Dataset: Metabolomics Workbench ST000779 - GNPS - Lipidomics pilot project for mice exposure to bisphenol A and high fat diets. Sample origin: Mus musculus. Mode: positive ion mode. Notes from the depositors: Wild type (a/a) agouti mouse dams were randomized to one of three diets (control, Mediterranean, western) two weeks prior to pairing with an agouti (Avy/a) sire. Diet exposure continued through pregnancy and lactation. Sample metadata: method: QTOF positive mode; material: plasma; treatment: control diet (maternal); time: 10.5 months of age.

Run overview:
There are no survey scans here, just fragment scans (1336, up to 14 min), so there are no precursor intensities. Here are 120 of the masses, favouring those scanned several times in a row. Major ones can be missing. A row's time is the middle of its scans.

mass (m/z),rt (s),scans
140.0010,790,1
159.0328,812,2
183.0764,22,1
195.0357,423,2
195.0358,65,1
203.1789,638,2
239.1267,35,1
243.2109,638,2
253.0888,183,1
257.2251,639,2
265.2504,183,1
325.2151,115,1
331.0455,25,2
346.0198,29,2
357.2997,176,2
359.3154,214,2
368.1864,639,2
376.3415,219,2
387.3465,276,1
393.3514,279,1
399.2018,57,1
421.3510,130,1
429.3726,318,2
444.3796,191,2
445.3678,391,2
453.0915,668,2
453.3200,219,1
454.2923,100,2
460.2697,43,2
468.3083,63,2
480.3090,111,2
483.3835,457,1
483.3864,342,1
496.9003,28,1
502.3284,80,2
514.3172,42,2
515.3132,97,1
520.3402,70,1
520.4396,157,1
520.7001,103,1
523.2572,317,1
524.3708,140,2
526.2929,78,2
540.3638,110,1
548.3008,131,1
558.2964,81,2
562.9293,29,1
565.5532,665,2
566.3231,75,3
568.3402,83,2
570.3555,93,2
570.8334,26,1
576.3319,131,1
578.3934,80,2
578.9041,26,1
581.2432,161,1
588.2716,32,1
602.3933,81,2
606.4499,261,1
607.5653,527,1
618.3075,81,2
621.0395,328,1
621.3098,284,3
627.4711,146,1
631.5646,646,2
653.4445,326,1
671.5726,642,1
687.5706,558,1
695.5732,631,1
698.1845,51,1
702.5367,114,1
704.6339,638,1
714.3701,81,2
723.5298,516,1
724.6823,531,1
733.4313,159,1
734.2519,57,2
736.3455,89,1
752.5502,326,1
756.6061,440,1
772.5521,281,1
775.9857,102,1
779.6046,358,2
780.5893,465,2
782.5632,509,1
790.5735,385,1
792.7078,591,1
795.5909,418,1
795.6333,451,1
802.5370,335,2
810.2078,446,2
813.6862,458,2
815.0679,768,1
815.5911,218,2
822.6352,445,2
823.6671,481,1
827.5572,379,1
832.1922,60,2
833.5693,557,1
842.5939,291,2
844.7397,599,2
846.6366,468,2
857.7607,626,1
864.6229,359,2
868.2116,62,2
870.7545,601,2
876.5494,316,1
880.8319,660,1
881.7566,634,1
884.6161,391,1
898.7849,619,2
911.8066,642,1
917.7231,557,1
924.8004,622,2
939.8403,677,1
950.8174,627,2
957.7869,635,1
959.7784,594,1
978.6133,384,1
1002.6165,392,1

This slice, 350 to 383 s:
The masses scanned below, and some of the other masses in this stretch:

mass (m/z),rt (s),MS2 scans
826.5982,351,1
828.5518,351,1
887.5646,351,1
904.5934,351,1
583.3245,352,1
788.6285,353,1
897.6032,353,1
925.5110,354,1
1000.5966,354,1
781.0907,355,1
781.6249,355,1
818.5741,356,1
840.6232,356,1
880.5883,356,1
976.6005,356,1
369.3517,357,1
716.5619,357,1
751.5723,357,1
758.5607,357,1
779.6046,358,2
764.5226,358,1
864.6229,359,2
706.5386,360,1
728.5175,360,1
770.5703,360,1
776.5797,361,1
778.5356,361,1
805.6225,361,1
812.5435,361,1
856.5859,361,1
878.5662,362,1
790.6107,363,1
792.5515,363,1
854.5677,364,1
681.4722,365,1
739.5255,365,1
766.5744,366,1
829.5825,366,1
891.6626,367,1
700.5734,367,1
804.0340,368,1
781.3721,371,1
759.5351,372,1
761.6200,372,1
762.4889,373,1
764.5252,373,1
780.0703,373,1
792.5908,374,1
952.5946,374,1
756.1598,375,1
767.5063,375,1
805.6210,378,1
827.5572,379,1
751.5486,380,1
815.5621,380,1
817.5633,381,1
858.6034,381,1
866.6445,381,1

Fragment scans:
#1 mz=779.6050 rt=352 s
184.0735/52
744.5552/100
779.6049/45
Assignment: Ion formula probably C45H84N2O6P+.

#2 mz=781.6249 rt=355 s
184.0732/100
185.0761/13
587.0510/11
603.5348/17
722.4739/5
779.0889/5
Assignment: Likely the lipid SM 40:4;O2 (C45H85N2O6P, [M+H]+). (p = 0.77).
Fragment ions: 184.0732 = C5H15NO4P+

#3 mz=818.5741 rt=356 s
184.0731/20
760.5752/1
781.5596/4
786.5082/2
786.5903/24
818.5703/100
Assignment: Ion formula probably C47H81NO8P+. This scan alone may not settle the call.

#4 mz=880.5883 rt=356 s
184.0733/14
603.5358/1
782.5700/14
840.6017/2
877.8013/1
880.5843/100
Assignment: Lipid: PC 44:11 (C52H82NO8P, [M+H]+).
Fragment ions: 880.5843 = precursor; 603.5358 = C39H71O4+; 184.0733 = C5H15NO4P+

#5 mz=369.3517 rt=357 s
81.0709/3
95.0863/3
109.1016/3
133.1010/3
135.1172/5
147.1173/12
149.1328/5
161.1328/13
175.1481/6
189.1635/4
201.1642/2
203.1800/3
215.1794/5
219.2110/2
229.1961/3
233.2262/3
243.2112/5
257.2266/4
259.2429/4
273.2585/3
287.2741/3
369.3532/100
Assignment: The ion is C27H45+. (p = 1.00). Likely class: Steroids and steroid derivatives.
Fragment ions: 369.3532 = precursor; 287.2741 = C21H35+ loss of C6H10; 273.2585 = C20H33+ loss of C7H12; 259.2429 = C19H31+ loss of C8H14; 257.2266 = C19H29+ loss of C8H16; 243.2112 = C18H27+ loss of C9H18; 233.2262 = C17H29+ loss of C10H16; 229.1961 = C17H25+ loss of C10H20; 219.2110 = C16H27+ loss of C11H18; 215.1794 = C16H23+ loss of C11H22; 203.1800 = C15H23+ loss of C12H22; 201.1642 = C15H21+ loss of C12H24; 189.1635 = C14H21+ loss of C13H24; 175.1481 = C13H19+ loss of C14H26; 161.1328 = C12H17+; 149.1328 = C11H17+; 147.1173 = C11H15+; 135.1172 = C10H15+; 133.1010 = C10H13+; 109.1016 = C8H13+; 95.0863 = C7H11+; 81.0709 = C6H9+

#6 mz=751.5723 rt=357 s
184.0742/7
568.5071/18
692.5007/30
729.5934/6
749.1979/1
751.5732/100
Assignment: Lipid SM 36:2;O2 (C41H81N2O6P, [M+Na]+); chains and positions are not fixed. (p = 0.96).
Fragment ions: 751.5732 = precursor; 692.5007 = C38H72NNaO6P+ loss of C3H9N; 568.5071 = C36H67NNaO2+ loss of C5H14NO4P

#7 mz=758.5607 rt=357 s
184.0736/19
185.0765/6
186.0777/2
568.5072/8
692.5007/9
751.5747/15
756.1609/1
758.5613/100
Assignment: Tentatively the lipid PC 34:3 (C42H78NO8P, [M+H]+). What was isolated is the M+2 isotope of that ion. (p = 0.55)

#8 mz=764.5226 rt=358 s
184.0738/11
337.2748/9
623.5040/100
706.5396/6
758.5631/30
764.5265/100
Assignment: The ion is C43H75NO8P+.

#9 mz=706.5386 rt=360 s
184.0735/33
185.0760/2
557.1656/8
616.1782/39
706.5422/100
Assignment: PC 30:0, C38H76NO8P, [M+H]+; phosphatidylcholine by its class-specific fragments.
Fragment ions: 706.5422 = precursor; 184.0735 = C5H15NO4P+

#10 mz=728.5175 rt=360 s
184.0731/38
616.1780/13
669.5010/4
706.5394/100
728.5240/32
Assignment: Ion formula probably C38H76NNaO8P+. Another ion of the same compound would help confirm this. Some main peaks are unassigned, so the spectrum may be mixed.

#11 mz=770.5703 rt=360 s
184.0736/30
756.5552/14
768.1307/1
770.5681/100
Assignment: Ion formula probably C43H81NO8P+.
Fragment ions: 770.5681 = precursor; 756.5552 = C42H79NO8P+ loss of CH2; 184.0736 = C5H15NO4P+

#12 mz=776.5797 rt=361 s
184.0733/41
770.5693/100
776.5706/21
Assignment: Ion formula probably C42H83NO9P+. Some main peaks are unassigned, so the spectrum may be mixed.

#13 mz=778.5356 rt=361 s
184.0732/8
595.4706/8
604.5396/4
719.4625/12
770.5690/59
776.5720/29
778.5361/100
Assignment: Ion formula probably C42H78NNaO8P+.

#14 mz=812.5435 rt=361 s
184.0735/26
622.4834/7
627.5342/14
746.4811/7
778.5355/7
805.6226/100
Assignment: The ion is C44H79NO10P+. Some main peaks are unassigned, so the spectrum may be mixed.

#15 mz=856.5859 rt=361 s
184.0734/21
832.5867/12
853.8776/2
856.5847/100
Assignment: Likely formula C50H82NO8P ([M+H]+, ion C50H83NO8P+). (p = 0.82). Likely class: Glycerophospholipids.
Fragment ions: 856.5847 = precursor; 184.0734 = C5H15NO4P+

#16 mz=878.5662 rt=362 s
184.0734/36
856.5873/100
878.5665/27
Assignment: Comes out with scan 15, and together they fit one molecule, C50H82NO8P, as [M+H]+ there and [M+Na]+ here. The ion is then C50H82NNaO8P+.

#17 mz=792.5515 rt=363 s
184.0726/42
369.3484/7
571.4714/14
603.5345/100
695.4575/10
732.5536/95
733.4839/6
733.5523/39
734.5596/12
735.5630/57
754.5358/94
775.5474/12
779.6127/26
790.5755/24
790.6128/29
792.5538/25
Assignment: Tentatively the lipid PE 38:3 (C43H80NO8P, [M+Na]+). (p = 0.59).
Fragment ions: 792.5538 = precursor; 775.5474 = C43H79NNaO7P+•; 754.5358 = C40H78NNaO8P+ loss of C3H2; 733.5523 = C42H79NaO6P+ loss of CHNO2; 733.4839 = C40H71NaO8P+ loss of C3H9N

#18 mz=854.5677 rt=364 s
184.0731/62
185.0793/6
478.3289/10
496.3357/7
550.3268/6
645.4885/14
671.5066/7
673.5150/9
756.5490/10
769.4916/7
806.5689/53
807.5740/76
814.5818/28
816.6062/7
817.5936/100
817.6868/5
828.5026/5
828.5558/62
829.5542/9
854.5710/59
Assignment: [M+H]+ of PC 42:10, C50H80NO8P (rule-based lipid annotation).
Fragment ions: 854.5710 = precursor; 828.5558 = C48H79NO8P+ loss of C2H2; 756.5490 = C49H75NO3P+; 478.3289 = C24H49NO6P+; 184.0731 = C5H15NO4P+

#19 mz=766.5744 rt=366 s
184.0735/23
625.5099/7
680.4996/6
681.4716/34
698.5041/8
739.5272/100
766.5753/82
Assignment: Ion formula probably C44H81NO7P+.

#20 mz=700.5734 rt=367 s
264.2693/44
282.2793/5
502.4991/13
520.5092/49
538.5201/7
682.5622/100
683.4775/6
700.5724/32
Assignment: The fragments point to hexosylceramide: HexCer 18:1;O2/16:0, C40H77NO8, [M+H]+.
Fragment ions: 700.5724 = precursor; 682.5622 = C40H76NO7+ loss of H2O; 538.5201 = C34H68NO3+ loss of C6H10O5; 520.5092 = C34H66NO2+ loss of C6H12O6; 502.4991 = C34H64NO+ loss of C6H14O7; 282.2793 = C18H36NO+; 264.2693 = C18H34N+

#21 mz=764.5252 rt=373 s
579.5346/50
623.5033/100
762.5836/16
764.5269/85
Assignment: Fragments are those of a phosphatidylethanolamine. Mass fits PE 38:6, C43H74NO8P, as [M+H]+.
Fragment ions: 764.5269 = precursor; 579.5346 = C37H71O4+ loss of C6H4NO4P

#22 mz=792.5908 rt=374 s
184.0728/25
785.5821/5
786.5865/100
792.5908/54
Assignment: The ion is C46H83NO7P+. Some main peaks are unassigned, so the spectrum may be mixed.

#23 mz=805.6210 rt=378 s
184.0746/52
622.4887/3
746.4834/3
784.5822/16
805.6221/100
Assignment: Likely formula C47H85N2O6P ([M+H]+, ion C47H86N2O6P+). (p = 0.82). Likely class: Sphingolipids. This scan alone may not settle the call.
Fragment ions: 805.6221 = precursor; 184.0746 = C5H15NO4P+

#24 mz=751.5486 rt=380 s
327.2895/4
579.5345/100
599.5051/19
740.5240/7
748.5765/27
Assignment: Likely formula C40H79O10P ([M+H]+, ion C40H80O10P+). (p = 0.98). Likely class: Glycerophospholipids.
Fragment ions: 599.5051 = C39H67O4+; 579.5345 = C37H71O4+ loss of C3H9O6P; 327.2895 = C20H39O3+

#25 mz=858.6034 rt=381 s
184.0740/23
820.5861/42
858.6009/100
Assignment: PC 42:8, C50H84NO8P, [M+H]+; phosphatidylcholine by its class-specific fragments.
Fragment ions: 858.6009 = precursor; 820.5861 = C47H83NO8P+ loss of C3H2; 184.0740 = C5H15NO4P+

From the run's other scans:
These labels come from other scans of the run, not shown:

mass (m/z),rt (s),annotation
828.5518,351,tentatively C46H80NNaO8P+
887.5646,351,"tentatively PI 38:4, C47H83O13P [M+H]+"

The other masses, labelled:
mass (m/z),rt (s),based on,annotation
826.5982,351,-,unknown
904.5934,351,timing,probably [M+NH4]+ of the molecule that gives 887.5646 (tentatively PI 38:4)
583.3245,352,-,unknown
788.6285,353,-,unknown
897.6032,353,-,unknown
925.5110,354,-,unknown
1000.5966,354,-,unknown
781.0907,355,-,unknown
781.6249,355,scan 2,"likely SM 40:4;O2, C45H85N2O6P [M+H]+"
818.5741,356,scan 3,tentatively C47H81NO8P+
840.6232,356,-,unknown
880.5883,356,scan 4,"PC 44:11, C52H82NO8P [M+H]+"
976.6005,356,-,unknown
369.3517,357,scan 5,C27H45+
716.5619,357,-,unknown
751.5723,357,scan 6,"SM 36:2;O2, C41H81N2O6P [M+Na]+"
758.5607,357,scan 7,perhaps an isotope peak of C42H79NO8P+
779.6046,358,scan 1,tentatively C45H84N2O6P+
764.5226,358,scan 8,probably C43H75NO8P+
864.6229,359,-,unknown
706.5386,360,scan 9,"PC 30:0, C38H76NO8P [M+H]+"
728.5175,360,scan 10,tentatively C38H76NNaO8P+ (the spectrum may be mixed)
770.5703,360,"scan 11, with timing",probably [M+H]+ of the molecule that gives 792.5515 (tentatively PE 38:3)
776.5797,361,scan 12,tentatively C42H83NO9P+ (the spectrum may be mixed)
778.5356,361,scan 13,tentatively C42H78NNaO8P+
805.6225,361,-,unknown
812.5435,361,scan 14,probably C44H79NO10P+ (the spectrum may be mixed)
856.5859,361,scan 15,probably C50H82NO8P [M+H]+
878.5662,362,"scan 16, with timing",probably [M+Na]+ of the molecule that gives 856.5859 (C50H82NO8P)
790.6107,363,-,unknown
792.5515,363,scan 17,"tentatively PE 38:3, C43H80NO8P [M+Na]+"
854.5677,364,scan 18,"PC 42:10, C50H80NO8P [M+H]+"
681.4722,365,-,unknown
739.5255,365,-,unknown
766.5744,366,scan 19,tentatively C44H81NO7P+
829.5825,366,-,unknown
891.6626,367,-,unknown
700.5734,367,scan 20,"HexCer 18:1;O2/16:0, C40H77NO8 [M+H]+"
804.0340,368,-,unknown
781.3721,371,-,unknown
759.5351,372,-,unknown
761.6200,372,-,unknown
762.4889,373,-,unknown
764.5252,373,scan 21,"PE 38:6, C43H74NO8P [M+H]+"
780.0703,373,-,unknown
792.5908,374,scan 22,probably C46H83NO7P+ (the spectrum may be mixed)
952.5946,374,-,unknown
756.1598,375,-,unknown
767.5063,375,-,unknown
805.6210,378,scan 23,probably C47H85N2O6P [M+H]+
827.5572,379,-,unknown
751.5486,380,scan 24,probably C40H79O10P [M+H]+
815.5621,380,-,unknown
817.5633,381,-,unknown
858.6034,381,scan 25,"PC 42:8, C50H84NO8P [M+H]+"
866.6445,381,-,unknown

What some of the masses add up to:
- At 351 s, 2 masses probably come from one molecule, tentatively PI 38:4 (C47H83O13P): 887.5646 [M+H]+ and 904.5934 [M+NH4]+.
- At 361 s, 2 masses probably come from one molecule, C50H82NO8P: 856.5859 [M+H]+ and 878.5662 [M+Na]+.
- At 363 s, 2 masses probably come from one molecule, tentatively PE 38:3 (C43H80NO8P): 792.5515 [M+Na]+ and 770.5703 [M+H]+.